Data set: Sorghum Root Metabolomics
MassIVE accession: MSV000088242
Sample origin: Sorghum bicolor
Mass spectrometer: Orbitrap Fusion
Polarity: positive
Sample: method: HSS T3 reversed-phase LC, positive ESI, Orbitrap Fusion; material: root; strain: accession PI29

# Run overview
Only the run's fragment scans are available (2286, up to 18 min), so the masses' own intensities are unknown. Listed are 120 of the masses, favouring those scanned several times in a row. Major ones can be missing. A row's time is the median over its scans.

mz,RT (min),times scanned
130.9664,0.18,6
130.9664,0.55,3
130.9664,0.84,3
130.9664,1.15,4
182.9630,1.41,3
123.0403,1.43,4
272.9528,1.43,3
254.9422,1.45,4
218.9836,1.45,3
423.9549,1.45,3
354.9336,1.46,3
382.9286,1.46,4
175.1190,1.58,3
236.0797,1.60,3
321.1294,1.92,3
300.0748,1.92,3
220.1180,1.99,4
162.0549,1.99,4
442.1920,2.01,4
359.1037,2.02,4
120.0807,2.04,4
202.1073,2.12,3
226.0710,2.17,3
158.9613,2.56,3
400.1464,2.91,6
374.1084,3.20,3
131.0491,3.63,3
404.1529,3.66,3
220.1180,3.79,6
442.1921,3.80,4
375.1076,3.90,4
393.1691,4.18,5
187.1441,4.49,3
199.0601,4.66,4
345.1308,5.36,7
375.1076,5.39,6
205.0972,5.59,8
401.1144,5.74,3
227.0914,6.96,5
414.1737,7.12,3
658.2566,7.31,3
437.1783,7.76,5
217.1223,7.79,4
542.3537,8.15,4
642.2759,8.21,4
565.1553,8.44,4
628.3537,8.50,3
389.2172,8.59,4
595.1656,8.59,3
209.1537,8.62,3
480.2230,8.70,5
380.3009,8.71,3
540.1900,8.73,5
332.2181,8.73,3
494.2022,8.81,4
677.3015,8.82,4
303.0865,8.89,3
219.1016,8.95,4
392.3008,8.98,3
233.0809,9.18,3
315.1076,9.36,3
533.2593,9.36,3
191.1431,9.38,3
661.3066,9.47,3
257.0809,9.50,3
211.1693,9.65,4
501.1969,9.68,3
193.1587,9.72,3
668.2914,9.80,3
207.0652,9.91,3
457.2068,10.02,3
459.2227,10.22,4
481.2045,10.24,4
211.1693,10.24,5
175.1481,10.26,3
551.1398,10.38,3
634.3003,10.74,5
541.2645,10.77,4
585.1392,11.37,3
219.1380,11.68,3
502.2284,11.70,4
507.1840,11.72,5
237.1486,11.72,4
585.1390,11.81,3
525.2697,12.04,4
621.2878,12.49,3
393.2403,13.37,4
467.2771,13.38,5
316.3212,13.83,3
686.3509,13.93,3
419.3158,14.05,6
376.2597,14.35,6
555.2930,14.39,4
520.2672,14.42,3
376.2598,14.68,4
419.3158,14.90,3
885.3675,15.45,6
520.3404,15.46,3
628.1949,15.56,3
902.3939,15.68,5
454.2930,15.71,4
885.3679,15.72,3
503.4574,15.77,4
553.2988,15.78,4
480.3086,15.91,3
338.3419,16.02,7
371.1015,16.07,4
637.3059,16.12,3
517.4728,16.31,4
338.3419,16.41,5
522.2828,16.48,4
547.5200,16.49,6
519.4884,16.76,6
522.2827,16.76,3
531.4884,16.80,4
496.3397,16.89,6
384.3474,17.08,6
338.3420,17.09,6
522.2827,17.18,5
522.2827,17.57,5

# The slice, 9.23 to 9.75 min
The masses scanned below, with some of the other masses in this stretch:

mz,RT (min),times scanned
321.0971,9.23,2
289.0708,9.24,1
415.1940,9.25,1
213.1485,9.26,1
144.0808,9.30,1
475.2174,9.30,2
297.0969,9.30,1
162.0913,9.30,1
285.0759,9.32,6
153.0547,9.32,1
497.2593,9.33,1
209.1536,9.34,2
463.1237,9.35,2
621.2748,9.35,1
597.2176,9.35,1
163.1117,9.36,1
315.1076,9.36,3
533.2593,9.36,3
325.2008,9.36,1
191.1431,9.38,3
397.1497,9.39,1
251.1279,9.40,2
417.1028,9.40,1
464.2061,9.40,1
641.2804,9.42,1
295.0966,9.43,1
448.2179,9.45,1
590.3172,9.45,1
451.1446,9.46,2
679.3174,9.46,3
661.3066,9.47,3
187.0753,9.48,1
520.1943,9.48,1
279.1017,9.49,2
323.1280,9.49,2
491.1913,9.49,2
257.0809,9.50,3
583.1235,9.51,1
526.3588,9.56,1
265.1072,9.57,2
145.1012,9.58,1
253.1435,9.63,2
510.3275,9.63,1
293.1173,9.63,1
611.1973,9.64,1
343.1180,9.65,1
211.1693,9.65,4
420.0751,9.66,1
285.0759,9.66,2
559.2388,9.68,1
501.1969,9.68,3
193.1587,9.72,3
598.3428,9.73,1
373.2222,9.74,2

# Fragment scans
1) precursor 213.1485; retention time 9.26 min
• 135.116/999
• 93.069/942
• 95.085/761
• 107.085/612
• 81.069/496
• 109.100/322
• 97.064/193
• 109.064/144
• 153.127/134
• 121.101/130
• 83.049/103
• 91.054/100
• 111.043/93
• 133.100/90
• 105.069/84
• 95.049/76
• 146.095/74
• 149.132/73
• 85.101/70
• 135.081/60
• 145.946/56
C12H21O3+; most likely C12H20O3 as [M+H]+. No structure assigned. Confidence 0.94.
Assigned peaks: m/z 81.069 C6H9+ | m/z 83.049 C5H7O+ | m/z 85.101 C6H13+ | m/z 91.054 C7H7+ | m/z 93.069 C7H9+ | m/z 95.049 C6H7O+ | m/z 95.085 C7H11+ | m/z 97.064 C6H9O+ | m/z 105.069 C8H9+ | m/z 107.085 C8H11+ | m/z 109.064 C7H9O+ | m/z 109.100 C8H13+ | m/z 111.043 C6H7O2+ | m/z 121.101 C9H13+ loss of C3H8O3 | m/z 133.100 C10H13+ | m/z 135.116 C10H15+ loss of C2H6O3 | m/z 149.132 C11H17+ loss of CH2O2 + H2O | m/z 153.127 C10H17O+ loss of C2H4O2

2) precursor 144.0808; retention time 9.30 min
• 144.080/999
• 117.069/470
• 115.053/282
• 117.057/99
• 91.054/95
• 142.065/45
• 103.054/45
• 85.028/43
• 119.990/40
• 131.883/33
The ion is C10H10N+. Confidence 1.00.
Assigned peaks: m/z 91.054 C7H7+ loss of C3H3N | m/z 103.054 C8H7+ loss of C2H3N | m/z 115.053 C9H7+ loss of CH3N | m/z 117.057 C8H7N+• | m/z 117.069 C9H9+ loss of HCN | m/z 144.080 precursor

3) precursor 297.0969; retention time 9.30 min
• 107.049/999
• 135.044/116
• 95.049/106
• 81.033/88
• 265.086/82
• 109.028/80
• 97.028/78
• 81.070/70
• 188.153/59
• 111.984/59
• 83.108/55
The ion is C14H17O7+. Confidence 1.00.
Assigned peaks: m/z 81.033 C5H5O+ | m/z 81.070 C6H9+ | m/z 95.049 C6H7O+ | m/z 97.028 C5H5O2+ | m/z 107.049 C7H7O+ | m/z 109.028 C6H5O2+ | m/z 135.044 C8H7O2+

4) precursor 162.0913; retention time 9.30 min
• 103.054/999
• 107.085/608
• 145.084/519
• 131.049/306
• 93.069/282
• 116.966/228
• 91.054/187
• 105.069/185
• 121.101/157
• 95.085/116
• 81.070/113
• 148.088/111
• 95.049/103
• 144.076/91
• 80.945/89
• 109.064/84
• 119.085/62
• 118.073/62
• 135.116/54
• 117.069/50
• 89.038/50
The ion is C10H12NO+. Confidence 0.98.
Assigned peaks: m/z 81.070 C6H9+ loss of C4H3NO | m/z 89.038 C7H5+ loss of C3H7NO | m/z 91.054 C7H7+ loss of C3H5NO | m/z 93.069 C7H9+ loss of C3H3NO | m/z 95.049 C6H7O+ loss of C4H5N | m/z 95.085 C7H11+ loss of C3HNO | m/z 103.054 C8H7+ loss of C2H5NO | m/z 105.069 C8H9+ loss of C2H3NO | m/z 107.085 C8H11+ loss of C2HNO | m/z 109.064 C7H9O+ loss of C3H3N | m/z 117.069 C9H9+ loss of CH3NO | m/z 119.085 C9H11+ loss of HNCO | m/z 131.049 C9H7O+ loss of CH5N

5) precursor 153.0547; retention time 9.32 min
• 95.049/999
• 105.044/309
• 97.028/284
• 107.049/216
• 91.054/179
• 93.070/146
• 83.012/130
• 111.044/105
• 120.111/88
The ion is C8H9O3+. Confidence 1.00.
Assigned peaks: m/z 83.012 C4H3O2+ loss of C4H6O | m/z 91.054 C7H7+ loss of CH2O3 | m/z 95.049 C6H7O+ loss of C2H2O2 | m/z 97.028 C5H5O2+ loss of C3H4O | m/z 107.049 C7H7O+ loss of CH2O2 | m/z 111.044 C6H7O2+ loss of C2H2O

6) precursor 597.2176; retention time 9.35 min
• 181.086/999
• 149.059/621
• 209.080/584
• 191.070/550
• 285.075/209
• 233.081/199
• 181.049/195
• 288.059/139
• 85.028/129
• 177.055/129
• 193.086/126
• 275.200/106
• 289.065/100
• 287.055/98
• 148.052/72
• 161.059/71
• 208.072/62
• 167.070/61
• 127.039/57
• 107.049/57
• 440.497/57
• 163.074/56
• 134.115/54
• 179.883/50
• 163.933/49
The ion is C28H37O14+. Confidence 1.00.
Assigned peaks: m/z 85.028 C4H5O2+ | m/z 107.049 C7H7O+ | m/z 127.039 C6H7O3+ | m/z 149.059 C9H9O2+ | m/z 161.059 C10H9O2+ | m/z 163.074 C10H11O2+ | m/z 167.070 C9H11O3+ | m/z 181.049 C9H9O4+ | m/z 181.086 C10H13O3+ | m/z 191.070 C11H11O3+ | m/z 193.086 C11H13O3+ | m/z 209.080 C11H13O4+ | m/z 233.081 C13H13O4+ | m/z 275.200 C18H27O2+ | m/z 285.075 C16H13O5+ | m/z 287.055 C15H11O6+

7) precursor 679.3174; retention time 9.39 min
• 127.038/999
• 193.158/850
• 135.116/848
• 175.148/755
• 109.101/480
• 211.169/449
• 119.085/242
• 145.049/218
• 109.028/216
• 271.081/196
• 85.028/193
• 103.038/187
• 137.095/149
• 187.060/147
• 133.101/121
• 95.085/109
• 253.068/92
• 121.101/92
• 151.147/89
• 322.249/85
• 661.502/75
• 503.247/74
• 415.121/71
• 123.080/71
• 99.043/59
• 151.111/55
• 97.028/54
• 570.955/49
C31H51O16+; most likely C31H50O16 as [M+H]+. No structure assigned. Confidence 0.89.
Assigned peaks: m/z 85.028 C4H5O2+ | m/z 95.085 C7H11+ | m/z 97.028 C5H5O2+ | m/z 99.043 C5H7O2+ | m/z 103.038 C4H7O3+ | m/z 109.028 C6H5O2+ | m/z 109.101 C8H13+ | m/z 119.085 C9H11+ | m/z 121.101 C9H13+ | m/z 123.080 C8H11O+ | m/z 127.038 C6H7O3+ | m/z 133.101 C10H13+ | m/z 135.116 C10H15+ | m/z 137.095 C9H13O+ | m/z 145.049 C6H9O4+ | m/z 151.111 C10H15O+ | m/z 151.147 C11H19+ | m/z 175.148 C13H19+ | m/z 187.060 C8H11O5+ | m/z 193.158 C13H21O+ | m/z 211.169 C13H23O2+ | m/z 271.081 C12H15O7+ | m/z 415.121 C18H23O11+ | m/z 503.247 C24H39O11+

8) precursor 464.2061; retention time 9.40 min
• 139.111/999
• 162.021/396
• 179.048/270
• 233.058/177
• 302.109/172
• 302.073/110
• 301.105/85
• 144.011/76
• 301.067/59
[M+H]+ of C19H33N3O8S; probably 4-hydroxynonenal glutathione, CCCCCC(O)C(CC=O)SCC(NC(=O)CCC(N)C(=O)O)C(=O)NCC(=O)O or a near isomer. Confidence 0.85. Class: Carboxylic acids and derivatives.
Assigned peaks: m/z 139.111 C9H15O+ | m/z 144.011 C5H6NO2S+ | m/z 162.021 C5H8NO3S+ | m/z 302.073 C11H14N2O8+• | m/z 302.109 C12H18N2O7+•

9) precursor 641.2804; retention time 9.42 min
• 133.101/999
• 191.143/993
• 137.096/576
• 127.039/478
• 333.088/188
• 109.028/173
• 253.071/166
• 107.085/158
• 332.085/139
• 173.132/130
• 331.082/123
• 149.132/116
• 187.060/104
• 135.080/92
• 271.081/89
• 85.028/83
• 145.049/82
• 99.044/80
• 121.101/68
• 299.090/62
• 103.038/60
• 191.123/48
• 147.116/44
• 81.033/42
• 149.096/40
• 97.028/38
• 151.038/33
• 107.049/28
The ion is C31H45O14+. Confidence 0.94.
Assigned peaks: m/z 81.033 C5H5O+ | m/z 85.028 C4H5O2+ | m/z 99.044 C5H7O2+ | m/z 103.038 C4H7O3+ | m/z 107.085 C8H11+ | m/z 109.028 C6H5O2+ | m/z 121.101 C9H13+ | m/z 127.039 C6H7O3+ | m/z 133.101 C10H13+ | m/z 135.080 C9H11O+ | m/z 137.096 C9H13O+ | m/z 145.049 C6H9O4+ | m/z 147.116 C11H15+ | m/z 149.096 C10H13O+ | m/z 149.132 C11H17+ | m/z 173.132 C13H17+ | m/z 187.060 C8H11O5+ | m/z 191.143 C13H19O+ | m/z 253.071 C12H13O6+ | m/z 299.090 C17H15O5+

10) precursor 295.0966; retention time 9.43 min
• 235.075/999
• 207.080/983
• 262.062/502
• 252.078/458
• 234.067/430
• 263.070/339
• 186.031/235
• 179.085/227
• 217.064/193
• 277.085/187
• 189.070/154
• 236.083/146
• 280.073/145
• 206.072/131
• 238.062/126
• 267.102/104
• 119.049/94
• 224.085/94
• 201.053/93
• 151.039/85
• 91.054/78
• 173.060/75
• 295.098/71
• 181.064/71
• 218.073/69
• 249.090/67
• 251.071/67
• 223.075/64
The ion is C18H15O4+. Confidence 1.00.
Assigned peaks: m/z 91.054 C7H7+ | m/z 119.049 C8H7O+ | m/z 151.039 C8H7O3+ | m/z 173.060 C11H9O2+ | m/z 179.085 C14H11+ | m/z 181.064 C13H9O+ | m/z 186.031 C11H6O3+• | m/z 189.070 C15H9+ | m/z 201.053 C12H9O3+ loss of C6H6O | m/z 206.072 C15H10O+• | m/z 207.080 C15H11O+ loss of C3H4O3 | m/z 217.064 C16H9O+ loss of C2H6O3 | m/z 223.075 C15H11O2+ loss of C3H4O2 | m/z 234.067 C16H10O2+• | m/z 235.075 C16H11O2+ loss of C2H4O2 | m/z 236.083 C16H12O2+• | m/z 238.062 C15H10O3+• | m/z 249.090 C17H13O2+ loss of CH2O2 | m/z 252.078 C16H12O3+• | m/z 263.070 C17H11O3+ loss of CH4O | m/z 277.085 C18H13O3+ loss of H2O | m/z 295.098 precursor

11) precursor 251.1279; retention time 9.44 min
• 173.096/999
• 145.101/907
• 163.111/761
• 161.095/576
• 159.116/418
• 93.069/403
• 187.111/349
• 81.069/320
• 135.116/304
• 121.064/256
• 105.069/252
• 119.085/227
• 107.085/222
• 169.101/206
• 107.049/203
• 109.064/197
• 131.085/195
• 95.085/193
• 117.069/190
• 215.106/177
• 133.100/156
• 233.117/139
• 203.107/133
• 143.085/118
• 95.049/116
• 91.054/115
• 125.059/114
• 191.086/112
The ion is C14H19O4+. Confidence 1.00.
Assigned peaks: m/z 81.069 C6H9+ | m/z 91.054 C7H7+ | m/z 93.069 C7H9+ | m/z 95.049 C6H7O+ | m/z 95.085 C7H11+ | m/z 105.069 C8H9+ | m/z 107.049 C7H7O+ | m/z 107.085 C8H11+ | m/z 109.064 C7H9O+ | m/z 117.069 C9H9+ | m/z 119.085 C9H11+ | m/z 121.064 C8H9O+ | m/z 125.059 C7H9O2+ | m/z 131.085 C10H11+ | m/z 133.100 C10H13+ | m/z 135.116 C10H15+ | m/z 143.085 C11H11+ | m/z 145.101 C11H13+ | m/z 159.116 C12H15+ loss of C2H4O4 | m/z 161.095 C11H13O+ loss of C3H6O3 | m/z 163.111 C11H15O+ loss of C3H4O3 | m/z 169.101 C13H13+ | m/z 173.096 C12H13O+ loss of C2H6O3 | m/z 187.111 C13H15O+ loss of CH2O2 + H2O | m/z 215.106 C14H15O2+ loss of 2 H2O

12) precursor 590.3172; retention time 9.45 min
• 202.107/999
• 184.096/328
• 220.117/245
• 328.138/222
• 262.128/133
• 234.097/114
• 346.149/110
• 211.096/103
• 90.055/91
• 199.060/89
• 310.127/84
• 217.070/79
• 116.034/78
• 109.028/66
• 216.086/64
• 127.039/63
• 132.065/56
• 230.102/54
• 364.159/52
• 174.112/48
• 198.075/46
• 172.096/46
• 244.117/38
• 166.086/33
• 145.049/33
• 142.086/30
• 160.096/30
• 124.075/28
Formula only (level 4): ion C28H48NO12+; adduct uncertain.
Assigned peaks: m/z 90.055 C3H8NO2+ | m/z 109.028 C6H5O2+ | m/z 116.034 C4H6NO3+ | m/z 127.039 C6H7O3+ | m/z 132.065 C5H10NO3+ | m/z 172.096 C8H14NO3+ | m/z 174.112 C8H16NO3+ | m/z 184.096 C9H14NO3+ | m/z 198.075 C9H12NO4+ | m/z 199.060 C9H11O5+ | m/z 202.107 C9H16NO4+ | m/z 211.096 C11H15O4+ | m/z 216.086 C9H14NO5+ | m/z 217.070 C9H13O6+ | m/z 220.117 C9H18NO5+ | m/z 230.102 C10H16NO5+ | m/z 234.097 C9H16NO6+ | m/z 262.128 C11H20NO6+ | m/z 310.127 C15H20NO6+ | m/z 328.138 C15H22NO7+ | m/z 346.149 C15H24NO8+ | m/z 364.159 C15H26NO9+

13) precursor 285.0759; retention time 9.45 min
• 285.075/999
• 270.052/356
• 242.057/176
Tentatively Acacetin, COc1ccc(-c2cc(=O)c3c(O)cc(O)cc3o2)cc1 or a related isomer (C16H12O5, [M+H]+). Confidence 0.54.
Ranked candidates for C16H12O5 [M+H]+: 11% Acacetin, COc1ccc(-c2cc(=O)c3c(O)cc(O)cc3o2)cc1 | 8% Genkwanin, COc1cc(O)c2c(=O)cc(-c3ccc(O)cc3)oc2c1 | 81% other
Assigned peaks: m/z 242.057 C14H10O4+• | m/z 270.052 C15H10O5+• | m/z 285.075 precursor

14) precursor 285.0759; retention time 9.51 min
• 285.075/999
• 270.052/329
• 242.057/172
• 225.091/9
Tentatively Acacetin, COc1ccc(-c2cc(=O)c3c(O)cc(O)cc3o2)cc1 or a related isomer (C16H12O5, [M+H]+). Confidence 0.54.
Ranked candidates for C16H12O5 [M+H]+: 11% Acacetin, COc1ccc(-c2cc(=O)c3c(O)cc(O)cc3o2)cc1 | 8% Genkwanin, COc1cc(O)c2c(=O)cc(-c3ccc(O)cc3)oc2c1 | 81% other
Assigned peaks: m/z 242.057 C14H10O4+• | m/z 270.052 C15H10O5+• | m/z 285.075 precursor

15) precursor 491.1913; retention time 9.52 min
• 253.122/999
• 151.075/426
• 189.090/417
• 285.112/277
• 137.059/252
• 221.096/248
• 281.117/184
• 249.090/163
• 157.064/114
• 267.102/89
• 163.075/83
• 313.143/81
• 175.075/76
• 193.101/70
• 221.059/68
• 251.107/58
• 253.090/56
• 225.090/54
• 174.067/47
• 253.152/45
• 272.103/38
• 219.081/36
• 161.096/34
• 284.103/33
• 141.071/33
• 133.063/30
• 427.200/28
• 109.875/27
Best ion formula, uncertain: C25H31O10+. Confidence 0.78.
Assigned peaks: m/z 137.059 C8H9O2+ | m/z 151.075 C9H11O2+ | m/z 157.064 C11H9O+ | m/z 163.075 C10H11O2+ | m/z 175.075 C11H11O2+ | m/z 189.090 C12H13O2+ | m/z 193.101 C15H13+ | m/z 221.059 C15H9O2+ | m/z 221.096 C16H13O+ | m/z 225.090 C15H13O2+ | m/z 249.090 C17H13O2+ | m/z 251.107 C17H15O2+ | m/z 253.122 C17H17O2+ | m/z 281.117 C18H17O3+ | m/z 313.143 C19H21O4+

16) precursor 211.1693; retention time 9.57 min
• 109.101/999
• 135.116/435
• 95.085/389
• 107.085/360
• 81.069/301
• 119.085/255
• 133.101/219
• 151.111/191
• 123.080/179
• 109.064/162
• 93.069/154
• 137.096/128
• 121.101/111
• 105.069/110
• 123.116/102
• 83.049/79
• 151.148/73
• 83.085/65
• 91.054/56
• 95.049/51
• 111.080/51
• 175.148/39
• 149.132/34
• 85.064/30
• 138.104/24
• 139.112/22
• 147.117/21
C13H23O2+; most likely C13H22O2 as [M+H]+. No structure assigned. Confidence 0.81.
Assigned peaks: m/z 81.069 C6H9+ | m/z 83.049 C5H7O+ | m/z 83.085 C6H11+ | m/z 91.054 C7H7+ | m/z 93.069 C7H9+ | m/z 95.049 C6H7O+ | m/z 95.085 C7H11+ | m/z 105.069 C8H9+ | m/z 107.085 C8H11+ | m/z 109.064 C7H9O+ | m/z 109.101 C8H13+ | m/z 111.080 C7H11O+ | m/z 121.101 C9H13+ loss of C4H10O2 | m/z 123.080 C8H11O+ loss of C5H12O | m/z 123.116 C9H15+ loss of C4H8O2 | m/z 133.101 C10H13+ | m/z 135.116 C10H15+ loss of C3H8O2 | m/z 137.096 C9H13O+ loss of C4H10O | m/z 151.111 C10H15O+ loss of C3H8O | m/z 151.148 C11H19+ loss of C2H4O2

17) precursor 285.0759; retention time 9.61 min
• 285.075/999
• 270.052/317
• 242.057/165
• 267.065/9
Tentatively Acacetin, COc1ccc(-c2cc(=O)c3c(O)cc(O)cc3o2)cc1 or a related isomer (C16H12O5, [M+H]+). Confidence 0.54.
Ranked candidates for C16H12O5 [M+H]+: 21% Acacetin, COc1ccc(-c2cc(=O)c3c(O)cc(O)cc3o2)cc1 | 8% Genkwanin, COc1cc(O)c2c(=O)cc(-c3ccc(O)cc3)oc2c1 | 71% other
Assigned peaks: m/z 242.057 C14H10O4+• | m/z 270.052 C15H10O5+• | m/z 285.075 precursor

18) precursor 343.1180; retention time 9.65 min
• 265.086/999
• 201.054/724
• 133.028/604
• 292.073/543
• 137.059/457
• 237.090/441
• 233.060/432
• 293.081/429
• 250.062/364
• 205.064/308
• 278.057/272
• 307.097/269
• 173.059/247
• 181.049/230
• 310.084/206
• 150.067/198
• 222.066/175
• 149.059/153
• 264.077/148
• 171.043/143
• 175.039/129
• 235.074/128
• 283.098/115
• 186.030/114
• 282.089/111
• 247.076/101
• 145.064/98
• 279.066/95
C19H19O6+; most likely C19H18O6 as [M+H]+. No structure assigned. Confidence 0.98.
Ranked candidates for C19H18O6 [M+H]+: 14% Decarboxylated 8,5'-diferulic acid, COc1cc(C=Cc2cc(C=CC(=O)O)cc(OC)c2O)ccc1O | 8% COc1cc(C=Cc2cc(O)c(OC)cc2C=CC(=O)O)ccc1O | 78% other
Assigned peaks: m/z 133.028 C8H5O2+ | m/z 137.059 C8H9O2+ | m/z 145.064 C10H9O+ | m/z 149.059 C9H9O2+ | m/z 150.067 C9H10O2+• | m/z 171.043 C11H7O2+ | m/z 173.059 C11H9O2+ | m/z 175.039 C10H7O3+ | m/z 181.049 C9H9O4+ | m/z 186.030 C11H6O3+• | m/z 201.054 C12H9O3+ | m/z 205.064 C15H9O+ | m/z 222.066 C15H10O2+• | m/z 233.060 C16H9O2+ | m/z 235.074 C16H11O2+ | m/z 237.090 C16H13O2+ | m/z 250.062 C16H10O3+• | m/z 264.077 C17H12O3+• | m/z 265.086 C17H13O3+ loss of C2H6O3 | m/z 278.057 C17H10O4+• | m/z 292.073 C18H12O4+•

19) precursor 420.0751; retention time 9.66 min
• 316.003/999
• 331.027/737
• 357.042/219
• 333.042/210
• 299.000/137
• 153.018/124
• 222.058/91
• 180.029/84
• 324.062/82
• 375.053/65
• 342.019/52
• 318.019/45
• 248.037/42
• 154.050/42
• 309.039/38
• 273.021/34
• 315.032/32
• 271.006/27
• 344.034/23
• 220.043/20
The ion is C19H18NO8S+. Confidence 0.97.
Assigned peaks: m/z 153.018 C7H5O4+ | m/z 154.050 C7H8NO3+ | m/z 180.029 C8H6NO4+ | m/z 222.058 C11H12NO2S+ | m/z 248.037 C12H10NO3S+ | m/z 316.003 C15H8O6S+• | m/z 331.027 C16H11O6S+ loss of C3H7NO2 | m/z 333.042 C16H13O6S+ loss of C3H5NO2 | m/z 357.042 C18H13O6S+ loss of CH5NO2 | m/z 375.053 C18H15O7S+ loss of CH3NO

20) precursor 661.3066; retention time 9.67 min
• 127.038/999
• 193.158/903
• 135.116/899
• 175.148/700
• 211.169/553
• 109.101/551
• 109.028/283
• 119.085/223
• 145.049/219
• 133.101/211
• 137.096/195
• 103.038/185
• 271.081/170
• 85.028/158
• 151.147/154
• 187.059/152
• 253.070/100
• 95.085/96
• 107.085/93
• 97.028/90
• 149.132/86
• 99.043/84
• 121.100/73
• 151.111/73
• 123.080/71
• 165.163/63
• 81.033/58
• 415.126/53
This mass peaks at the same time as that of scan 7, and the two masses fit one molecule, C31H50O16, as [M+H]+ there and [M+H-H2O]+ here. The ion is then C31H49O15+.
Assigned peaks: m/z 81.033 C5H5O+ | m/z 85.028 C4H5O2+ | m/z 95.085 C7H11+ | m/z 97.028 C5H5O2+ | m/z 99.043 C5H7O2+ | m/z 103.038 C4H7O3+ | m/z 107.085 C8H11+ | m/z 109.028 C6H5O2+ | m/z 109.101 C8H13+ | m/z 119.085 C9H11+ | m/z 121.100 C9H13+ | m/z 123.080 C8H11O+ | m/z 127.038 C6H7O3+ | m/z 133.101 C10H13+ | m/z 135.116 C10H15+ | m/z 137.096 C9H13O+ | m/z 145.049 C6H9O4+ | m/z 149.132 C11H17+ | m/z 151.111 C10H15O+ | m/z 151.147 C11H19+ | m/z 165.163 C12H21+ | m/z 175.148 C13H19+ | m/z 187.059 C8H11O5+ | m/z 193.158 C13H21O+ | m/z 211.169 C13H23O2+ | m/z 253.070 C12H13O6+ | m/z 271.081 C12H15O7+

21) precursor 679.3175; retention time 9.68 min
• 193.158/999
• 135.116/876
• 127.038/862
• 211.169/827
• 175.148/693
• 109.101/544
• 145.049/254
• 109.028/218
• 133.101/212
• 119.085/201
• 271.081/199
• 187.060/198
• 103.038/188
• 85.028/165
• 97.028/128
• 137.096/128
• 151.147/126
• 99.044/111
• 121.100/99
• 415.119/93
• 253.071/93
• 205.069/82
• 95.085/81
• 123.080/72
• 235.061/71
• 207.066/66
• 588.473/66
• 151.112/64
C31H51O16+; most likely C31H50O16 as [M+H]+. No structure assigned. Confidence 0.89.
Assigned peaks: m/z 85.028 C4H5O2+ | m/z 95.085 C7H11+ | m/z 97.028 C5H5O2+ | m/z 99.044 C5H7O2+ | m/z 103.038 C4H7O3+ | m/z 109.028 C6H5O2+ | m/z 109.101 C8H13+ | m/z 119.085 C9H11+ | m/z 121.100 C9H13+ | m/z 123.080 C8H11O+ | m/z 127.038 C6H7O3+ | m/z 133.101 C10H13+ | m/z 135.116 C10H15+ | m/z 137.096 C9H13O+ | m/z 145.049 C6H9O4+ | m/z 151.112 C10H15O+ | m/z 151.147 C11H19+ | m/z 175.148 C13H19+ | m/z 187.060 C8H11O5+ | m/z 193.158 C13H21O+ | m/z 205.069 C8H13O6+ | m/z 211.169 C13H23O2+ | m/z 271.081 C12H15O7+

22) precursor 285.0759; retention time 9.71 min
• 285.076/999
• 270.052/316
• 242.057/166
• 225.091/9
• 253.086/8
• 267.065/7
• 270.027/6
The ion is C16H13O5+.

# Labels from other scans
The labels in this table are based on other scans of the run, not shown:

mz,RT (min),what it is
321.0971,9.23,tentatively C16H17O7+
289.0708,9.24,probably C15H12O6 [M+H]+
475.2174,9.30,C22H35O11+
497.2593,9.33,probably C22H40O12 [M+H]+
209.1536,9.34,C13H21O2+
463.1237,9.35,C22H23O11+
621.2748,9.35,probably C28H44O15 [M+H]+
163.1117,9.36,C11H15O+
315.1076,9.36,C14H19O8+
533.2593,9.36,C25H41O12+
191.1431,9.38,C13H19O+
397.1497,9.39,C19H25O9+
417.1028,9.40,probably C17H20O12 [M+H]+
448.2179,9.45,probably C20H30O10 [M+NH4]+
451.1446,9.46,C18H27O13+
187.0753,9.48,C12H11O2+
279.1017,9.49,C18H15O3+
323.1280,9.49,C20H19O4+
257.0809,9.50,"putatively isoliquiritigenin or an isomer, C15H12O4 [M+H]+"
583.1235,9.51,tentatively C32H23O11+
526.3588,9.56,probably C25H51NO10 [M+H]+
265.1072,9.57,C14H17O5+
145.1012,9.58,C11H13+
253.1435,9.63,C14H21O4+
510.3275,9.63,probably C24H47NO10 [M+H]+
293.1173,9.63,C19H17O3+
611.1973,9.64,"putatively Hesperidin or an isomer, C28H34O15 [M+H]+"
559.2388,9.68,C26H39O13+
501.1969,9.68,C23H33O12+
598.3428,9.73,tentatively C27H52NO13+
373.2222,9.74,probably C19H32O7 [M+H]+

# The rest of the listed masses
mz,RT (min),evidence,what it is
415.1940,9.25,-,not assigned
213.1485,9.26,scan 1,probably C12H20O3 [M+H]+
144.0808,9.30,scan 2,C10H10N+
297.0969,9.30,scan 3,C14H17O7+
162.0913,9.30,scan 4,C10H12NO+
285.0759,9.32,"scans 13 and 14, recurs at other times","tentatively Acacetin or an isomer, C16H12O5 [M+H]+ (perhaps background, or a peak's tail)"
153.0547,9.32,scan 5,C8H9O3+
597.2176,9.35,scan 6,C28H37O14+
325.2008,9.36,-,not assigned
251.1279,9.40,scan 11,C14H19O4+
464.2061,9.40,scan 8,"likely 4-hydroxynonenal glutathione or an isomer, C19H33N3O8S [M+H]+"
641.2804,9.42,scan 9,C31H45O14+
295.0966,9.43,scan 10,C18H15O4+
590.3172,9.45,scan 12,C28H48NO12+
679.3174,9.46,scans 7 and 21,probably C31H50O16 [M+H]+
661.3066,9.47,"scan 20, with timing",probably [M+H-H2O]+ of the molecule that gives 679.3174 (C31H50O16)
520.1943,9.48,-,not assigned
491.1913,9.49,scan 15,tentatively C25H31O10+
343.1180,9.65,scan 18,probably C19H18O6 [M+H]+
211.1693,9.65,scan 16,probably C13H22O2 [M+H]+
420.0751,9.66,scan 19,C19H18NO8S+
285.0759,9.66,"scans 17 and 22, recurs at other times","tentatively Acacetin or an isomer, C16H12O5 [M+H]+ (perhaps background, or a peak's tail)"
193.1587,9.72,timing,probably [M+H-H2O]+ of the molecule that gives 211.1693 (C13H22O2)

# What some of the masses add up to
- At 9.46 min, 2 masses probably come from one molecule, C31H50O16: 679.3174 [M+H]+ and 661.3066 [M+H-H2O]+.
- At 9.65 min, 2 masses probably come from one molecule, C13H22O2: 211.1693 [M+H]+ and 193.1587 [M+H-H2O]+.